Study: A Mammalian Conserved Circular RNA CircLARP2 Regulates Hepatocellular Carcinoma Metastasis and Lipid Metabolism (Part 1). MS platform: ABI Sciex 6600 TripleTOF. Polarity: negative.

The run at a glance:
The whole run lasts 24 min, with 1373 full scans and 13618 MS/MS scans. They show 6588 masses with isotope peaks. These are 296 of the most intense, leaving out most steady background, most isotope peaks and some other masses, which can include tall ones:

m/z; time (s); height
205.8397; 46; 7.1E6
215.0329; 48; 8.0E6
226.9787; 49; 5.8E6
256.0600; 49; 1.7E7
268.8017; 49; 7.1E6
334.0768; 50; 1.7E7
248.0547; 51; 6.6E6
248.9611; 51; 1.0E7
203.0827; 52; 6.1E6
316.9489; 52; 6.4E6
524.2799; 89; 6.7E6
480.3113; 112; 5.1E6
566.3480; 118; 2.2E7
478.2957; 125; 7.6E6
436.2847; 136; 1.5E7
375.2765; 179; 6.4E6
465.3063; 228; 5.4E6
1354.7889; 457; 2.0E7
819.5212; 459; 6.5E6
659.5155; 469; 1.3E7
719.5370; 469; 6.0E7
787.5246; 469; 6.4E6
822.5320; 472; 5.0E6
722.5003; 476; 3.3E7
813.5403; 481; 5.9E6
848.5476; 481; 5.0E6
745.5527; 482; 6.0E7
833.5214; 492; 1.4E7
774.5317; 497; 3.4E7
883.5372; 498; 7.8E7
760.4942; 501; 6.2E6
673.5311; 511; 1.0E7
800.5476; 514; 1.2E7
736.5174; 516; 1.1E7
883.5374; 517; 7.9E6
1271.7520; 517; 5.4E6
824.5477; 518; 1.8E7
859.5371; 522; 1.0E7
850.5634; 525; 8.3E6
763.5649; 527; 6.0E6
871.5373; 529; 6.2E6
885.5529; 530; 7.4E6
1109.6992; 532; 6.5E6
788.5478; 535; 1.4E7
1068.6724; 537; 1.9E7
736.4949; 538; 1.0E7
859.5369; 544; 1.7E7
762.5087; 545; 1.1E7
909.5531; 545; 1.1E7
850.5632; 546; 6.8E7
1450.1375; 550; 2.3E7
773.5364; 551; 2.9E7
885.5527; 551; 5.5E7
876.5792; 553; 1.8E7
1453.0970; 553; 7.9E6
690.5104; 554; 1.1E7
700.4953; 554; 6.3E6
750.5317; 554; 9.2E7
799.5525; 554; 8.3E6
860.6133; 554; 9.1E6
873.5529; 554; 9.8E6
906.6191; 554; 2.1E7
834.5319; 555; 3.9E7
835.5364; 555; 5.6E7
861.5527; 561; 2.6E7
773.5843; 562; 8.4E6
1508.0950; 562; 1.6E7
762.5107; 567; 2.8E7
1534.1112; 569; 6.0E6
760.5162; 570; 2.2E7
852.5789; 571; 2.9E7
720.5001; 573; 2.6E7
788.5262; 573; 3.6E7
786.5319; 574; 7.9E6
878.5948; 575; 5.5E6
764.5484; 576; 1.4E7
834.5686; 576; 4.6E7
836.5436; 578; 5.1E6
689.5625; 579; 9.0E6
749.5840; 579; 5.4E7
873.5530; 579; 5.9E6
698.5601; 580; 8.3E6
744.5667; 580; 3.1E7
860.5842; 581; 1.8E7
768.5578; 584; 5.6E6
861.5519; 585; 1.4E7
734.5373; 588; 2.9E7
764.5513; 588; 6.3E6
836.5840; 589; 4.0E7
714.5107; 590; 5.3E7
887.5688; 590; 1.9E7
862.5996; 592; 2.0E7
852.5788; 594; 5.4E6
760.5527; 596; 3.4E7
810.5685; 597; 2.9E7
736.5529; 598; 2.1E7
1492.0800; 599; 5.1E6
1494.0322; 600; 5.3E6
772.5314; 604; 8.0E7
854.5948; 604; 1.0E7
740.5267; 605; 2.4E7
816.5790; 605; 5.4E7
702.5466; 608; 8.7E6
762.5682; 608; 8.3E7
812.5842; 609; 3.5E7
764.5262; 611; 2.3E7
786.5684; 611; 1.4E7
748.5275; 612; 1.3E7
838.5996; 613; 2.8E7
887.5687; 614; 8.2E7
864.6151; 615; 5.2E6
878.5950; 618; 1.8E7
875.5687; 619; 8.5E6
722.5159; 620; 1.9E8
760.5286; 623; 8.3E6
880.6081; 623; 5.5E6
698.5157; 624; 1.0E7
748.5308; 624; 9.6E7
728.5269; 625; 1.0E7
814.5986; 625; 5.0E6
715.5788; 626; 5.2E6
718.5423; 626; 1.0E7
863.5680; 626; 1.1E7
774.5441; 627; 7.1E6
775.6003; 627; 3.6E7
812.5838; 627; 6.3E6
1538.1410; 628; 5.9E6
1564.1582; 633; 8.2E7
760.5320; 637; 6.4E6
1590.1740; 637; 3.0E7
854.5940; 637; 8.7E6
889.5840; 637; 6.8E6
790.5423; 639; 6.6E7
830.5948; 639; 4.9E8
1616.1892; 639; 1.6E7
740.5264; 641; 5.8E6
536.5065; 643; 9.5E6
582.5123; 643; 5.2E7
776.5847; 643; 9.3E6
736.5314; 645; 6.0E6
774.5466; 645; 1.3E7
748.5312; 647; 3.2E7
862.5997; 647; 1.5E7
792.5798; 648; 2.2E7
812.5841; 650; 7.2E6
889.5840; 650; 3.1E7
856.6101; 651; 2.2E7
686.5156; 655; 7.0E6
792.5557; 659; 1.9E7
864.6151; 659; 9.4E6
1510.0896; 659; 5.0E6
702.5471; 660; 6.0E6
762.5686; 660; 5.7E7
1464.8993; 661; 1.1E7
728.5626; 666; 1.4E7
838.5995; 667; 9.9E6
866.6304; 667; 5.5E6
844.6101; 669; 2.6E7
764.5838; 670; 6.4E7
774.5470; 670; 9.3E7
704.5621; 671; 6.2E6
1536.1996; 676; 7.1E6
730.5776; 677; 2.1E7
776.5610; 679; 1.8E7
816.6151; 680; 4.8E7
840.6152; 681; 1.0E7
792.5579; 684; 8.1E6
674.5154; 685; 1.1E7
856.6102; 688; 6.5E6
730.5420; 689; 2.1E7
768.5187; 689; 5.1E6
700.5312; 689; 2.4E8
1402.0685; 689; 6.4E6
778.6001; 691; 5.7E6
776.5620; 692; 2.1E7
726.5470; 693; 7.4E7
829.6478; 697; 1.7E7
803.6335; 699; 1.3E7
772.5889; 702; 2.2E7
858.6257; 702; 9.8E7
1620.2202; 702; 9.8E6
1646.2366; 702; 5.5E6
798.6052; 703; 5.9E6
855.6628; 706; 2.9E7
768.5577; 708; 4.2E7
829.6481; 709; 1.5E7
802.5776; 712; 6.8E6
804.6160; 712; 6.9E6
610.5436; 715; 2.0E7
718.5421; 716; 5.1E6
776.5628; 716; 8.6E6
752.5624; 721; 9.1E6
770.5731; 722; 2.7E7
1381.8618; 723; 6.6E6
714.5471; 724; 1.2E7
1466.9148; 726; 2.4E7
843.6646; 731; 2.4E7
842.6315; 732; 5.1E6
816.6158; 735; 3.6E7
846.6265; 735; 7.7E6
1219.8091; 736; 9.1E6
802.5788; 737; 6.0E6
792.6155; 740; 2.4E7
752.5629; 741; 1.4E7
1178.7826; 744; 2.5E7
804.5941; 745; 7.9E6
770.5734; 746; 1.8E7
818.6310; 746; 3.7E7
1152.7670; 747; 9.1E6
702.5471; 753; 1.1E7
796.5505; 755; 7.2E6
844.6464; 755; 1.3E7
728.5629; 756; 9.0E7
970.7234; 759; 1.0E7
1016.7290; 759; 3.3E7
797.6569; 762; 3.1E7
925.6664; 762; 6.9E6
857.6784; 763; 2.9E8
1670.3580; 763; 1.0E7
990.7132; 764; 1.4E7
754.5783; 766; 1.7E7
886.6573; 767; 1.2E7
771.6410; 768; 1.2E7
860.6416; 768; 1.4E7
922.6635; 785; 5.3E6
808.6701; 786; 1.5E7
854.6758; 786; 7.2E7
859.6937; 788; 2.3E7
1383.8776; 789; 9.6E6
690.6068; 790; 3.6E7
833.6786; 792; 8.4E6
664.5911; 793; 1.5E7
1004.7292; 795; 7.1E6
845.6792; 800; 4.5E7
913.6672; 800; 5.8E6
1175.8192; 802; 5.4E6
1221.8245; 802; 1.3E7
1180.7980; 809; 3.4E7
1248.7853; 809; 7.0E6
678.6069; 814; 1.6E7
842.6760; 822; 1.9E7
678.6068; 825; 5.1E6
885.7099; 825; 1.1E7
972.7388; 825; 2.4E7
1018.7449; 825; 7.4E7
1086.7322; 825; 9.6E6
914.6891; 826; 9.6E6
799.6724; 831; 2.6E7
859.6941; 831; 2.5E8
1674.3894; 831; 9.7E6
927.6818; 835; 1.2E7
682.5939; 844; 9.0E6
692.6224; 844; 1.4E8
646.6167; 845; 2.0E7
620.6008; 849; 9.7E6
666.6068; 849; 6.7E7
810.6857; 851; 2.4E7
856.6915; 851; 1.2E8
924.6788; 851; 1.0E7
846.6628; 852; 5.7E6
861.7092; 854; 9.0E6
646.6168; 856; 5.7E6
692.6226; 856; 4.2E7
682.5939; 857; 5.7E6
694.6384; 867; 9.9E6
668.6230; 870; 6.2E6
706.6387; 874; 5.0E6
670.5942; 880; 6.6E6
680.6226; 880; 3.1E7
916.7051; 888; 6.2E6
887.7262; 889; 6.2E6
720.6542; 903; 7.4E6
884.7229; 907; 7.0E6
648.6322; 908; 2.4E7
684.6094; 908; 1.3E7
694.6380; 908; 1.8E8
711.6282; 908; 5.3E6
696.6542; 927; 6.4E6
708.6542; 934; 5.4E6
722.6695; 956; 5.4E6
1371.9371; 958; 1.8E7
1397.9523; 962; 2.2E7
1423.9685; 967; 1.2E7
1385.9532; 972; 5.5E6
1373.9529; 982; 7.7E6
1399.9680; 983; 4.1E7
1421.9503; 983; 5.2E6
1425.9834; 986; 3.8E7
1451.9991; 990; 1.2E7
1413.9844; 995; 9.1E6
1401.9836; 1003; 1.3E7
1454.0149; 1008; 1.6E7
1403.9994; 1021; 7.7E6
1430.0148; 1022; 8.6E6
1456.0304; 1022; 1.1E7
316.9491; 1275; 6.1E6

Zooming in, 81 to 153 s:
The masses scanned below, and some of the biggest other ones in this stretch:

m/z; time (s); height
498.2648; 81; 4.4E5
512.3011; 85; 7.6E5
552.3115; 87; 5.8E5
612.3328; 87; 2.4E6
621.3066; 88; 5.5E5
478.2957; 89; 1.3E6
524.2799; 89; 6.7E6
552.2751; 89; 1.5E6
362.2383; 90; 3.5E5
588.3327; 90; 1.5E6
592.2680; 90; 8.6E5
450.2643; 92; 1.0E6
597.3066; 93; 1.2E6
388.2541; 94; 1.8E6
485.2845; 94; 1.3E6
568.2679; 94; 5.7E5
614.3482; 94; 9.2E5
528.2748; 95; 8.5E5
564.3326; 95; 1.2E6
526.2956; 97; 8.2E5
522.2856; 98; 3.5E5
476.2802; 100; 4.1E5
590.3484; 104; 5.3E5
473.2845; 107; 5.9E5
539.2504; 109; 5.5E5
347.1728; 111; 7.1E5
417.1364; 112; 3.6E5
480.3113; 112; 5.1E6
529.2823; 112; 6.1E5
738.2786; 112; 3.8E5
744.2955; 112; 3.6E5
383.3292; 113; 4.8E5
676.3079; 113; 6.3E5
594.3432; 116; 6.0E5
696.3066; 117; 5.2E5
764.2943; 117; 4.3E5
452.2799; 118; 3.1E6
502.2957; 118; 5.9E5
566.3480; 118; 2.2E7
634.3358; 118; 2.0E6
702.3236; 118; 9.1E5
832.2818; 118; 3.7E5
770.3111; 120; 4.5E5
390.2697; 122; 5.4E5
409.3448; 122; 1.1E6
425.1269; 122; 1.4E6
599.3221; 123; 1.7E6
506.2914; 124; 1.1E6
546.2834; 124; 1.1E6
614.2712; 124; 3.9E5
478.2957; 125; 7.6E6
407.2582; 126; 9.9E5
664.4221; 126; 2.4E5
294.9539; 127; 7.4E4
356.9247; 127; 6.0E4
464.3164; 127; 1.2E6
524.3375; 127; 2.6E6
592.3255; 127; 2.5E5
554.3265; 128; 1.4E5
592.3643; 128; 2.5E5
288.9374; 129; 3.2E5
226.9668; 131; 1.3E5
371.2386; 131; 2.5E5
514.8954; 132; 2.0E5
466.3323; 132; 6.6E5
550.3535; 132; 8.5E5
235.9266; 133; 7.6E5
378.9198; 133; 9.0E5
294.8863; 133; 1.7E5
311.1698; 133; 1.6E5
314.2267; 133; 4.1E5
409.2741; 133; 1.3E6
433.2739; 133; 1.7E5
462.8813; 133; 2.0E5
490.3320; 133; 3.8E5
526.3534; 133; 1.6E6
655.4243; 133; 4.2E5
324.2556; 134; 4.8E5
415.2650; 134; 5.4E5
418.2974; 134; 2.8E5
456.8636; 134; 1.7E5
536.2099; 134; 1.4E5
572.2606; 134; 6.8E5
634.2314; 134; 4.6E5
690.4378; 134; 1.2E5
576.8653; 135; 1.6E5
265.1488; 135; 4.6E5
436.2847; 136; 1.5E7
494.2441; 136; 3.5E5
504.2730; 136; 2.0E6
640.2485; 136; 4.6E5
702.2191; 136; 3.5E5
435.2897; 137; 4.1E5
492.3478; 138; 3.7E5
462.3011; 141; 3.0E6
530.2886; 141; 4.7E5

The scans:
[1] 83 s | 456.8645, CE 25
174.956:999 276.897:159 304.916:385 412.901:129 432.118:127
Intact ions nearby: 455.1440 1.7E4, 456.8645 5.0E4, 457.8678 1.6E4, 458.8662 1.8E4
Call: Reads as inorganic or metal-containing ion. Estimated probability 0.80.

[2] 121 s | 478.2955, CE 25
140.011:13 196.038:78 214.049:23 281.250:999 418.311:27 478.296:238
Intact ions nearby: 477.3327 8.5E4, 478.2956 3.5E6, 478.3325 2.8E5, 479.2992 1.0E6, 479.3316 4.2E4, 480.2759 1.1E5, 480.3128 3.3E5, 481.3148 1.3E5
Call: LPE 18:1, C23H46NO7P, [M-H]-; lysophosphatidylethanolamine by its class-specific fragments. Double-bond position and branching are not determined.
Peak assignments: 478.296 = C23H45NO7P- precursor | 281.250 = C18H33O2- | 196.038 = C5H11NO5P-

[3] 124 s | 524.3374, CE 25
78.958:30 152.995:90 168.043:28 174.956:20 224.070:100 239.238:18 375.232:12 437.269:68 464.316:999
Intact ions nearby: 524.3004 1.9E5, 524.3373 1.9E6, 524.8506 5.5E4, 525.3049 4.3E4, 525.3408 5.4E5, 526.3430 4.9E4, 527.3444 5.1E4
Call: Ion formula C25H51NO8P-; adduct and structure open. Estimated probability 0.99. Likely class: Glycerophospholipids.
Peak assignments: 464.316 = C23H47NO6P- loss of C2H4O2 | 437.269 = C21H42O7P- loss of C4H9NO | 224.070 = C7H15NO5P- | 152.995 = C3H6O5P-

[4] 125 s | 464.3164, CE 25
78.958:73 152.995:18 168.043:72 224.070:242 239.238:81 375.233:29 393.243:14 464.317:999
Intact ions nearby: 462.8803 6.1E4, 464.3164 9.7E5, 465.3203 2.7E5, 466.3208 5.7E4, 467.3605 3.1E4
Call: Appears at about the same time as scan 3, whose fragments include this mass, so it may be a piece broken off in the ion source. Without that clue: Ion formula C23H47NO6P-; adduct and structure open. Estimated probability 0.99.
Peak assignments: 464.317 = C23H47NO6P- precursor | 393.243 = C19H38O6P- loss of C4H9N | 239.238 = C16H31O- | 224.070 = C7H15NO5P- | 168.043 = C4H11NO4P- | 152.995 = C3H6O5P-

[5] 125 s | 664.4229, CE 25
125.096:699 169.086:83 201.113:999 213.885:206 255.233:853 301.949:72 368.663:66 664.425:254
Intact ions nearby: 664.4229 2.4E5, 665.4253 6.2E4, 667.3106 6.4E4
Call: Ion C33H63NO10P-, likely [M-H]- of C33H64NO10P; structure open. Estimated probability 0.97. Likely class: Glycerophospholipids.
Peak assignments: 664.425 = C33H63NO10P- precursor | 255.233 = C16H31O2- | 201.113 = C10H17O4-

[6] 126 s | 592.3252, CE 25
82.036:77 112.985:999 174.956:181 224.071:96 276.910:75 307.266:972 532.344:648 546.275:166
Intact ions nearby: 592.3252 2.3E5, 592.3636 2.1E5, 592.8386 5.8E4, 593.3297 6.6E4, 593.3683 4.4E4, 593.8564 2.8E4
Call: Likely the lipid LPE O-19:1 (C24H50NO6P, [M+CF3COO]-). Another ion of the same compound would help confirm this. Estimated probability 0.78.

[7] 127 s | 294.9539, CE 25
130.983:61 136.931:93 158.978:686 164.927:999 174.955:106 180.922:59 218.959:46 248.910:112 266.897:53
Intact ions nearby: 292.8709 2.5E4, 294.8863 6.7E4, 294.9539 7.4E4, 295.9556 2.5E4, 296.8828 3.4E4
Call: Reads as inorganic or metal-containing ion. Estimated probability 0.80.

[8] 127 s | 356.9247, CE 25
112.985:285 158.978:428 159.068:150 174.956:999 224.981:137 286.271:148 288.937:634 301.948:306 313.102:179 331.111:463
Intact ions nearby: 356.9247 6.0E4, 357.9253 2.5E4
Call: Reads as inorganic or metal-containing ion. Estimated probability 0.80.

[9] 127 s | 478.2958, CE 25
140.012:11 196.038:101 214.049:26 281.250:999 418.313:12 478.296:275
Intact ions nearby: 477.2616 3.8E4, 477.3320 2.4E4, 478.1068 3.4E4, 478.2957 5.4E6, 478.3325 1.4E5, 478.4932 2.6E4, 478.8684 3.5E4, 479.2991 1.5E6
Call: Level 3: LPE 18:1 | C23H46NO7P | [M-H]-. The chain is known only by its carbons and double bonds.
Peak assignments: 478.296 = C23H45NO7P- precursor | 281.250 = C18H33O2- | 196.038 = C5H11NO5P-

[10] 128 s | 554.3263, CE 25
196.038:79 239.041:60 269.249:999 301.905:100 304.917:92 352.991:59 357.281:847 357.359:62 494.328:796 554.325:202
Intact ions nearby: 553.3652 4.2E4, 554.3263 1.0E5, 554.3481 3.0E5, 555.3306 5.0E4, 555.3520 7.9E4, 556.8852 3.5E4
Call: Candidate ion formulas, none certain: C31H44N3O6-, score 0.11. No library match. The spectrum may be mixed.

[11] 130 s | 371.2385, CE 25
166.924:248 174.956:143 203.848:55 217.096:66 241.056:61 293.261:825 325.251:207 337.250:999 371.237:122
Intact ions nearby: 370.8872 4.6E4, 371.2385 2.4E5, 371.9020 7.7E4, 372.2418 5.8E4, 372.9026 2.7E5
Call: Ion C19H35N2O3S-, likely [M-H]- of C19H36N2O3S; structure open. Estimated probability 0.74.
Peak assignments: 371.237 = C19H35N2O3S- precursor | 337.250 = C19H33N2O3- loss of H2S | 325.251 = C18H33N2O3- loss of CH2S | 293.261 = C18H33N2O- loss of CH2O2S

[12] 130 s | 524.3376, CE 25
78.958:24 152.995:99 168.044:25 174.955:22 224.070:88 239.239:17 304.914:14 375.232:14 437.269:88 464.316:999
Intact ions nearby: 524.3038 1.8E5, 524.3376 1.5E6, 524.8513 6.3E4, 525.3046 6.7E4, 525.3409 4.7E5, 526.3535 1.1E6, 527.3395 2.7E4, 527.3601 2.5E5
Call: Appears at about the same time as scan 6, and the two masses fit one molecule, C24H50NO6P, as [M+CF3COO]- there and [M+HCOO]- here. That would make the ion C25H51NO8P-.
Peak assignments: 464.316 = C23H47NO6P- loss of C2H4O2 | 437.269 = C21H42O7P- loss of C4H9NO | 224.070 = C7H15NO5P- | 152.995 = C3H6O5P-

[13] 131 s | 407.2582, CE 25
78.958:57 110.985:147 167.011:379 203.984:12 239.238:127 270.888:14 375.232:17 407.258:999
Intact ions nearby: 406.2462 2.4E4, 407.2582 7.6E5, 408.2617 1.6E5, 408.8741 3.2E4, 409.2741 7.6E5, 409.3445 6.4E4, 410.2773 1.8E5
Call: Ion formula C20H40O6P-; adduct and structure open. Estimated probability 0.95.
Peak assignments: 407.258 = C20H40O6P- precursor | 375.232 = C19H36O5P- loss of CH4O | 239.238 = C16H31O- | 167.011 = C4H8O5P- | 110.985 = CH4O4P-

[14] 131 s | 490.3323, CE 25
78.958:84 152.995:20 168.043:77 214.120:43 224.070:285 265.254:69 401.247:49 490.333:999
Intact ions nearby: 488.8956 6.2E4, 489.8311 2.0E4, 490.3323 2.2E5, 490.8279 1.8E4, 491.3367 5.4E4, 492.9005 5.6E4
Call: Ion formula C25H49NO6P-; adduct and structure open. Estimated probability 0.98. Likely class: Glycerophospholipids.
Peak assignments: 490.333 = C25H49NO6P- precursor | 401.247 = C21H38O5P- loss of C4H11NO | 265.254 = C18H33O- | 224.070 = C7H15NO5P- | 168.043 = C4H11NO4P-

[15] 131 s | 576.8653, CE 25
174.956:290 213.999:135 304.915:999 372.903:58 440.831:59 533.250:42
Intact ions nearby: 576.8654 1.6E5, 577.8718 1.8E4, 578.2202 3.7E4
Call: Reads as inorganic or metal-containing ion. Estimated probability 0.80.

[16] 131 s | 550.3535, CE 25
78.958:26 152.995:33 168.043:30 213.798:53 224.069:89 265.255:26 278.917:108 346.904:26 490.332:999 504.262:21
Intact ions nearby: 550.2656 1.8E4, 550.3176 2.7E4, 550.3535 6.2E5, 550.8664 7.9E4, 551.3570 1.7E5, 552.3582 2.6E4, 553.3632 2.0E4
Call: Tentatively the lipid LPC O-18:2 (C26H52NO6P, [M+HCOO]-). Estimated probability 0.50.
Peak assignments: 490.332 = C25H49NO6P- loss of C2H4O2 | 224.069 = C7H15NO5P-

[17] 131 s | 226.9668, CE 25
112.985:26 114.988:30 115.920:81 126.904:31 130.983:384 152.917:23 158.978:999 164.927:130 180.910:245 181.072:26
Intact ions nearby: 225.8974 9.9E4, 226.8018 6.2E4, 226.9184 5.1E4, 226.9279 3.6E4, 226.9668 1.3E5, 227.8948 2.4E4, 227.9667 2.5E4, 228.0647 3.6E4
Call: Reads as inorganic or metal-containing ion. Estimated probability 0.80. The spectrum may be mixed.

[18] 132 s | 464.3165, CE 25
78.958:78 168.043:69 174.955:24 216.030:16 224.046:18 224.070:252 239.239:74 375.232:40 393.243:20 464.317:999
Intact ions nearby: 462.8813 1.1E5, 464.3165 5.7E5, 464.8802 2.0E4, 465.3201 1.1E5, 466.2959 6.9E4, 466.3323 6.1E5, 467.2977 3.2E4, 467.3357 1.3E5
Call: Appears at about the same time as scan 3, whose fragments include this mass, so it may be a piece broken off in the ion source. From this scan alone: Ion formula C23H47NO6P-; adduct and structure open. Estimated probability 0.99.
Peak assignments: 464.317 = C23H47NO6P- precursor | 393.243 = C19H38O6P- loss of C4H9N | 375.232 = C19H36O5P- loss of C4H11NO | 239.239 = C16H31O- | 224.070 = C7H15NO5P- | 168.043 = C4H11NO4P-

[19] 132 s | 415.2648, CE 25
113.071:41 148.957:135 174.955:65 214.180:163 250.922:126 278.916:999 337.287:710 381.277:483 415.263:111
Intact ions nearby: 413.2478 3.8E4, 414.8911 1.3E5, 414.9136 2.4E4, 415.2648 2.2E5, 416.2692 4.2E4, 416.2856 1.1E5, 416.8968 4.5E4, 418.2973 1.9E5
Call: Ion C21H39N2O4S-, likely [M-H]- of C21H40N2O4S; structure open.

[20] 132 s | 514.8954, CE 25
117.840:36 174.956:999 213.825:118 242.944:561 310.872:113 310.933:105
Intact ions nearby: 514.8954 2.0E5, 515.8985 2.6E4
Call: Reads as inorganic or metal-containing ion. Estimated probability 0.80.

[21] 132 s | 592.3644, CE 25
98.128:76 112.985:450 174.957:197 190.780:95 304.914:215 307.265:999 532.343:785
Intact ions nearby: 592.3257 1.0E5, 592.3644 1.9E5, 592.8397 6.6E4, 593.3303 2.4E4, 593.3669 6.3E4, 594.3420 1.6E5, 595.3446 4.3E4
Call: lysophosphatidylcholine; LPC 20:2; C28H54NO7P; [M+HCOO]-. Double-bond position and branching are not determined.
Peak assignments: 532.343 = C27H51NO7P- loss of C2H4O2 | 307.265 = C20H35O2-

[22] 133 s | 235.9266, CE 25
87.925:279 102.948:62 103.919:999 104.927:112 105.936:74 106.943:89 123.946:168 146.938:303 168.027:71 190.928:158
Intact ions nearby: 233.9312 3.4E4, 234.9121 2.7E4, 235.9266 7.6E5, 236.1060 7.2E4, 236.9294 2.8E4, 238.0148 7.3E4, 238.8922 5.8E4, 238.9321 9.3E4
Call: Reads as inorganic or metal-containing ion. Estimated probability 0.80.

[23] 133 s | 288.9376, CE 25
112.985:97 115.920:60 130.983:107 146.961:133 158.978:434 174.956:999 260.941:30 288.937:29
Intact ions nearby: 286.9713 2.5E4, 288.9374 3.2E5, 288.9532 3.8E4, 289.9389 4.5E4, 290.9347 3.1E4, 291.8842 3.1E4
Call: Reads as inorganic or metal-containing ion. Estimated probability 0.80.

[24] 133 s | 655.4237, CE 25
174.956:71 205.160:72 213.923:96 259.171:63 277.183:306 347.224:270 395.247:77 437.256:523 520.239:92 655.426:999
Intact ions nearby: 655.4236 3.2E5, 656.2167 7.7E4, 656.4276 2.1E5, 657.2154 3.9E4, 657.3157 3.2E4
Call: [M-H]- of C39H60O8; best candidate, uncertain: CC(C)(C)c1cc(CCC(=O)OCC(CO)(CO)COC(=O)CCc2cc(C(C)(C)C)c(O)c(C(C)(C)C)c2)cc(C(C)(C)C)c1O. Estimated probability 0.63.
Peak assignments: 655.426 = C39H59O8- precursor | 437.256 = C24H37O7- | 347.224 = C21H31O4- | 277.183 = C17H25O3- | 259.171 = C17H23O2- | 205.160 = C14H21O-
Ranked candidates for C39H60O8 [M-H]-: CC(C)(C)c1cc(CCC(=O)OCC(CO)(CO)COC(=O)CCc2cc(C(C)(C)C)c(O)c(C(C)(C)C)c2)cc(C(C)(C)C)c1O 63% | none of these 37%

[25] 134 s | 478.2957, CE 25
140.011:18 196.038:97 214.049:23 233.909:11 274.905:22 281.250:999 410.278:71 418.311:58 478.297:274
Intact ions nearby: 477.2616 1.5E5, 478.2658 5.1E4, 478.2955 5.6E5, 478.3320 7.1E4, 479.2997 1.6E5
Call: Level 3: LPE 18:1 | C23H46NO7P | [M-H]-.
Peak assignments: 478.297 = C23H45NO7P- precursor | 281.250 = C18H33O2- | 196.038 = C5H11NO5P-

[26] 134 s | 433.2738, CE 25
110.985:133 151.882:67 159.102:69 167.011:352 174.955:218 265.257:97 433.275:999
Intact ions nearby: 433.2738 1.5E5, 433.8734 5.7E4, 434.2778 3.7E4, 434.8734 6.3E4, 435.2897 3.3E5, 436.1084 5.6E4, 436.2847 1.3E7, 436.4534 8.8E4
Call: Ion formula probably C22H42O6P-. Estimated probability 0.85.
Peak assignments: 433.275 = C22H42O6P- precursor | 167.011 = C4H8O5P- | 110.985 = CH4O4P-

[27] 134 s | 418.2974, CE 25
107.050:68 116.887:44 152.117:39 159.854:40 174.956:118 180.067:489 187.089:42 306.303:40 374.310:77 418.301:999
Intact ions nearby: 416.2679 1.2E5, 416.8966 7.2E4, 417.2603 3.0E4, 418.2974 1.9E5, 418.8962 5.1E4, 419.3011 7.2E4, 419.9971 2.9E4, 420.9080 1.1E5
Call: Candidate ion formulas, none certain: C25H40NO4-, score 0.56. Top candidate: [M-H]- of C25H41NO4. Assuming C25H40NO4-: fragments: 180.067 C9H10NO3-, 107.050 C7H7O-. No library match.

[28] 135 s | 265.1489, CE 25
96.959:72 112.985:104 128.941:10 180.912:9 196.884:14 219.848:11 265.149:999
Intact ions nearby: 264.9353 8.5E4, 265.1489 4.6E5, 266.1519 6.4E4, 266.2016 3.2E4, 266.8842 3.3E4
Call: Ion formula probably C12H25O4S-.

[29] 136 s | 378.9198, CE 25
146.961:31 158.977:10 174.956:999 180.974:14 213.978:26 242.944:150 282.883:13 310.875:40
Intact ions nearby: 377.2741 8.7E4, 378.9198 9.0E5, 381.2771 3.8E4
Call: Reads as inorganic or metal-containing ion. Estimated probability 0.80.

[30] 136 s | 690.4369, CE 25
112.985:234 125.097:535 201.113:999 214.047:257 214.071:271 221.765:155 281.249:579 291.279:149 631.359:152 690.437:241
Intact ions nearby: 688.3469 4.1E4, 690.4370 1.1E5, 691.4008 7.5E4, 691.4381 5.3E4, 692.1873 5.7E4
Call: Ion C35H65NO10P-, likely [M-H]- of C35H66NO10P; structure open. Estimated probability 0.90. Likely class: Glycerophospholipids. This scan alone may not settle the call.
Peak assignments: 690.437 = C35H65NO10P- precursor | 281.249 = C18H33O2- | 201.113 = C10H17O4- | 125.097 = C8H13O-

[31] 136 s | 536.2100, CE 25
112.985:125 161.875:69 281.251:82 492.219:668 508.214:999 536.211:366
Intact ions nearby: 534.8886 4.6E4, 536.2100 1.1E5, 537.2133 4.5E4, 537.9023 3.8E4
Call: Losses from the precursor: CO to 508.214, CO2 to 492.219. No formula scored well. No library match.

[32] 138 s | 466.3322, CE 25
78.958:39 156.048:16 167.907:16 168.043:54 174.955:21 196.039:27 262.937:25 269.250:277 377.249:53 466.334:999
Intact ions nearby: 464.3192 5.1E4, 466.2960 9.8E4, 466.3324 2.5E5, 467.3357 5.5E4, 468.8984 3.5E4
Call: Candidate ion formulas, none certain: C23H49NO6P-, score 0.80. Top candidate: [M-H]- of C23H50NO6P. Assuming C23H49NO6P-: fragment formulas: 269.250 C17H33O2-, 196.039 C5H11NO5P-, 168.043 C4H11NO4P-. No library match.

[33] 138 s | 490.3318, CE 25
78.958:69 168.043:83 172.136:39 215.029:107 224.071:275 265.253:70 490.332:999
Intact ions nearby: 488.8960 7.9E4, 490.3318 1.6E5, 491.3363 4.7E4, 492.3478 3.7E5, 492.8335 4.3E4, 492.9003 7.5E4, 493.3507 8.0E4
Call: Elutes with scan 16, which has this ion among its fragments, so it may be a piece formed before the scan. Going by this scan only: Ion formula C25H49NO6P-; adduct and structure open. Estimated probability 0.98.
Peak assignments: 490.332 = C25H49NO6P- precursor | 224.071 = C7H15NO5P- | 172.136 = C9H18NO2- | 168.043 = C4H11NO4P-

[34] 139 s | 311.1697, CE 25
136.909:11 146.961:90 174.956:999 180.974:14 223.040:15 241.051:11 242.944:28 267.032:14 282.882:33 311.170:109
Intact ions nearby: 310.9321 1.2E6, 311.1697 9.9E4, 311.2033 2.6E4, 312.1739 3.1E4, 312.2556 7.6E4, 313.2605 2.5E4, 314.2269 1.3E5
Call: Ion formula probably C17H27O3S-. The call may need more than this one scan. Some main peaks are unassigned, so the spectrum may be mixed. The spectrum may be mixed.

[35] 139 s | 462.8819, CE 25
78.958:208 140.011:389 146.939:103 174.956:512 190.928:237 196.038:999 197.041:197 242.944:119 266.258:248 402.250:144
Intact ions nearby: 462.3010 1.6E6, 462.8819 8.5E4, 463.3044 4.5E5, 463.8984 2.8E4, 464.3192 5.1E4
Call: Reads as inorganic or metal-containing ion. This scan alone may not settle the call. Estimated probability 0.78. The spectrum may be mixed.

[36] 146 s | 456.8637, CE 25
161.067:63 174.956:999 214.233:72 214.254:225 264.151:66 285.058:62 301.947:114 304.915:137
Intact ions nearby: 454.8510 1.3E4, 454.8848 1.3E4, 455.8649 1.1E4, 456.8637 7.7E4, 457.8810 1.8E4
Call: Reads as inorganic or metal-containing ion. This scan alone may not settle the call. Estimated probability 0.78.

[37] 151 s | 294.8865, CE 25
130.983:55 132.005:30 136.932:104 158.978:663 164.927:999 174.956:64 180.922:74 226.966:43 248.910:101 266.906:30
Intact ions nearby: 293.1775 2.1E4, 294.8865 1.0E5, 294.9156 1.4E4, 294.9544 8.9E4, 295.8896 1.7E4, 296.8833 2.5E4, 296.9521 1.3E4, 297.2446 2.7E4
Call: Reads as inorganic or metal-containing ion. Estimated probability 0.80. The spectrum may be mixed.

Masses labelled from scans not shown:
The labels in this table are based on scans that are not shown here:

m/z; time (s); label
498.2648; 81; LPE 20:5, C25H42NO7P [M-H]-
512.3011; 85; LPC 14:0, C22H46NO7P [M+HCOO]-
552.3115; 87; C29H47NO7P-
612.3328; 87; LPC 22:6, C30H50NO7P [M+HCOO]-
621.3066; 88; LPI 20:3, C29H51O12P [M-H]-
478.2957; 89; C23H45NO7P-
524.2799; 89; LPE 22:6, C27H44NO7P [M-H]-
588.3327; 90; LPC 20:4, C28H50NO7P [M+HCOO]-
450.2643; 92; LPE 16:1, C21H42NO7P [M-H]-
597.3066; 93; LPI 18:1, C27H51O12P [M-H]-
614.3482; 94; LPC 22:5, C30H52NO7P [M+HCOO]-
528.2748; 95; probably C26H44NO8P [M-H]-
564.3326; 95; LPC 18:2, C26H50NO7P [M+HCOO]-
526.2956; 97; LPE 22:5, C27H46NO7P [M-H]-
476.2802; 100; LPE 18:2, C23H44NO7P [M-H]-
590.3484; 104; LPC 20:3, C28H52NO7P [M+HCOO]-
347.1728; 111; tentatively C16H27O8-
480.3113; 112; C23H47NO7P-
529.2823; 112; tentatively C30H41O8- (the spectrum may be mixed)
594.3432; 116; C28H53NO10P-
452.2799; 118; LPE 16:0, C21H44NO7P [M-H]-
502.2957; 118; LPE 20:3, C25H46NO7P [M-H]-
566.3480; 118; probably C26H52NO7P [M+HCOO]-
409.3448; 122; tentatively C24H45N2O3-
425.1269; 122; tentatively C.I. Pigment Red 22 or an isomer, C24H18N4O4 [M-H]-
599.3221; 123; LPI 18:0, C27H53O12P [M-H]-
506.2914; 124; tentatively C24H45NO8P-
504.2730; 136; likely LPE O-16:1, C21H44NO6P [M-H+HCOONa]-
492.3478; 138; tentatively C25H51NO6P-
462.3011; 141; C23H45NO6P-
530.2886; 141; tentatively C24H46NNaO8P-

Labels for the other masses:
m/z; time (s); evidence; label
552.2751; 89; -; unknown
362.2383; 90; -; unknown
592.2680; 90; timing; probably [M-H+HCOONa]- of the molecule that gives 524.2799 (LPE 22:6)
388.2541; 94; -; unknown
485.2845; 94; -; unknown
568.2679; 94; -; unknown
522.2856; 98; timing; probably [M+HCOO]- of the molecule that gives 476.2802 (LPE 18:2)
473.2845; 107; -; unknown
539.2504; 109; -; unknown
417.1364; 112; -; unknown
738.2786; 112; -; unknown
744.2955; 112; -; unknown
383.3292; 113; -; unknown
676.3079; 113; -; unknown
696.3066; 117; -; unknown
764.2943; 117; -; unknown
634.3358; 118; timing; probably [M+HCOO+HCOONa]- of the molecule that gives 566.3480 (C26H52NO7P)
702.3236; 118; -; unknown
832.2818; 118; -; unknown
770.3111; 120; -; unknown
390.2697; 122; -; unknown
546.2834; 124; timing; probably [M-H+HCOONa]- of the molecule that gives 478.2957 (LPE 18:1)
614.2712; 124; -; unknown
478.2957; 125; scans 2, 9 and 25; LPE 18:1, C23H46NO7P [M-H]-
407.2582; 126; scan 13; C20H40O6P-
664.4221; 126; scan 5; probably C33H64NO10P [M-H]-
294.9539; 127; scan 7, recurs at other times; probably an inorganic or metal-containing ion (perhaps background, or a peak's tail)
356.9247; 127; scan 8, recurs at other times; probably an inorganic or metal-containing ion (perhaps background, or a peak's tail)
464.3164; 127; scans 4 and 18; C23H47NO6P-
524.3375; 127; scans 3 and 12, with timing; probably [M+HCOO]- of the molecule that gives 592.3255 (likely LPE O-19:1)
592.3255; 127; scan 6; likely LPE O-19:1, C24H50NO6P [M+CF3COO]-
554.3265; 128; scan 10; unknown
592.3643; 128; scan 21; LPC 20:2, C28H54NO7P [M+HCOO]-
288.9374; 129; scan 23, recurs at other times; probably an inorganic or metal-containing ion (perhaps background, or a peak's tail)
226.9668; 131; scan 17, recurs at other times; probably an inorganic or metal-containing ion (perhaps background, or a peak's tail)
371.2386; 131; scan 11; probably C19H36N2O3S [M-H]-
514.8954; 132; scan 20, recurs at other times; probably an inorganic or metal-containing ion (perhaps background, or a peak's tail)
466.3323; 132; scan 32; unknown
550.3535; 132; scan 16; tentatively LPC O-18:2, C26H52NO6P [M+HCOO]-
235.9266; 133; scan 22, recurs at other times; probably an inorganic or metal-containing ion (perhaps background, or a peak's tail)
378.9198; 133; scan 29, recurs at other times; probably an inorganic or metal-containing ion (perhaps background, or a peak's tail)
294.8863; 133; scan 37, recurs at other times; probably an inorganic or metal-containing ion (perhaps background, or a peak's tail)
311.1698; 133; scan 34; tentatively C17H27O3S- (the spectrum may be mixed)
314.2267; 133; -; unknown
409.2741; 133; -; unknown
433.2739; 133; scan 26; tentatively C22H42O6P-
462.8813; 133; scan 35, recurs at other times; probably an inorganic or metal-containing ion (perhaps background, or a peak's tail)
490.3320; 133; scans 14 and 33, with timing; C25H49NO6P-, probably an in-source fragment of the molecule that gives 550.3535 (tentatively LPC O-18:2)
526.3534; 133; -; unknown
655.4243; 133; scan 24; tentatively CC(C)(C)c1cc(CCC(=O)OCC(CO)(CO)COC(=O)CCc2cc(C(C)(C)C)c(O)c(C(C)(C)C)c2)cc(C(C)(C)C)c1O, C39H60O8 [M-H]-, usually a lab contaminant
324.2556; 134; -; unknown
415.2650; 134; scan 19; probably C21H40N2O4S [M-H]-
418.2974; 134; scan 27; unknown
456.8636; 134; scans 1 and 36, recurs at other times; probably an inorganic or metal-containing ion (perhaps background, or a peak's tail)
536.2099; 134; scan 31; unknown
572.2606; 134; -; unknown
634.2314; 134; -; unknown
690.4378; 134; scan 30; probably C35H66NO10P [M-H]-
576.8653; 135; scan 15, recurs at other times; probably an inorganic or metal-containing ion (perhaps background, or a peak's tail)
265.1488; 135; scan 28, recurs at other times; tentatively C12H25O4S- (perhaps background, or a peak's tail)
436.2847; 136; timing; probably [M-H]- of the molecule that gives 504.2730 (likely LPE O-16:1)
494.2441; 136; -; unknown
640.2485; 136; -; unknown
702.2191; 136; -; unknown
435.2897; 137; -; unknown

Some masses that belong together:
- At 89 s, 2 masses probably come from one molecule, LPE 22:6 (C27H44NO7P): 524.2799 [M-H]- and 592.2680 [M-H+HCOONa]-.
- At 100 s, 2 masses probably come from one molecule, LPE 18:2 (C23H44NO7P): 476.2802 [M-H]- and 522.2856 [M+HCOO]-.
- At 118 s, 2 masses probably come from one molecule, C26H52NO7P: 566.3480 [M+HCOO]- and 634.3358 [M+HCOO+HCOONa]-.
- At 125 s, 2 masses probably come from one molecule, LPE 18:1 (C23H46NO7P): 478.2957 [M-H]- and 546.2834 [M-H+HCOONa]-.
- At 127 s, 2 masses probably come from one molecule, likely LPE O-19:1 (C24H50NO6P): 592.3255 [M+CF3COO]- and 524.3375 [M+HCOO]-.
- At 132 s, 2 masses probably come from one molecule, tentatively LPC O-18:2 (C26H52NO6P): 550.3535 [M+HCOO]- and 490.3320 fragment.
- At 136 s, 2 masses probably come from one molecule, likely LPE O-16:1 (C21H44NO6P): 504.2730 [M-H+HCOONa]- and 436.2847 [M-H]-.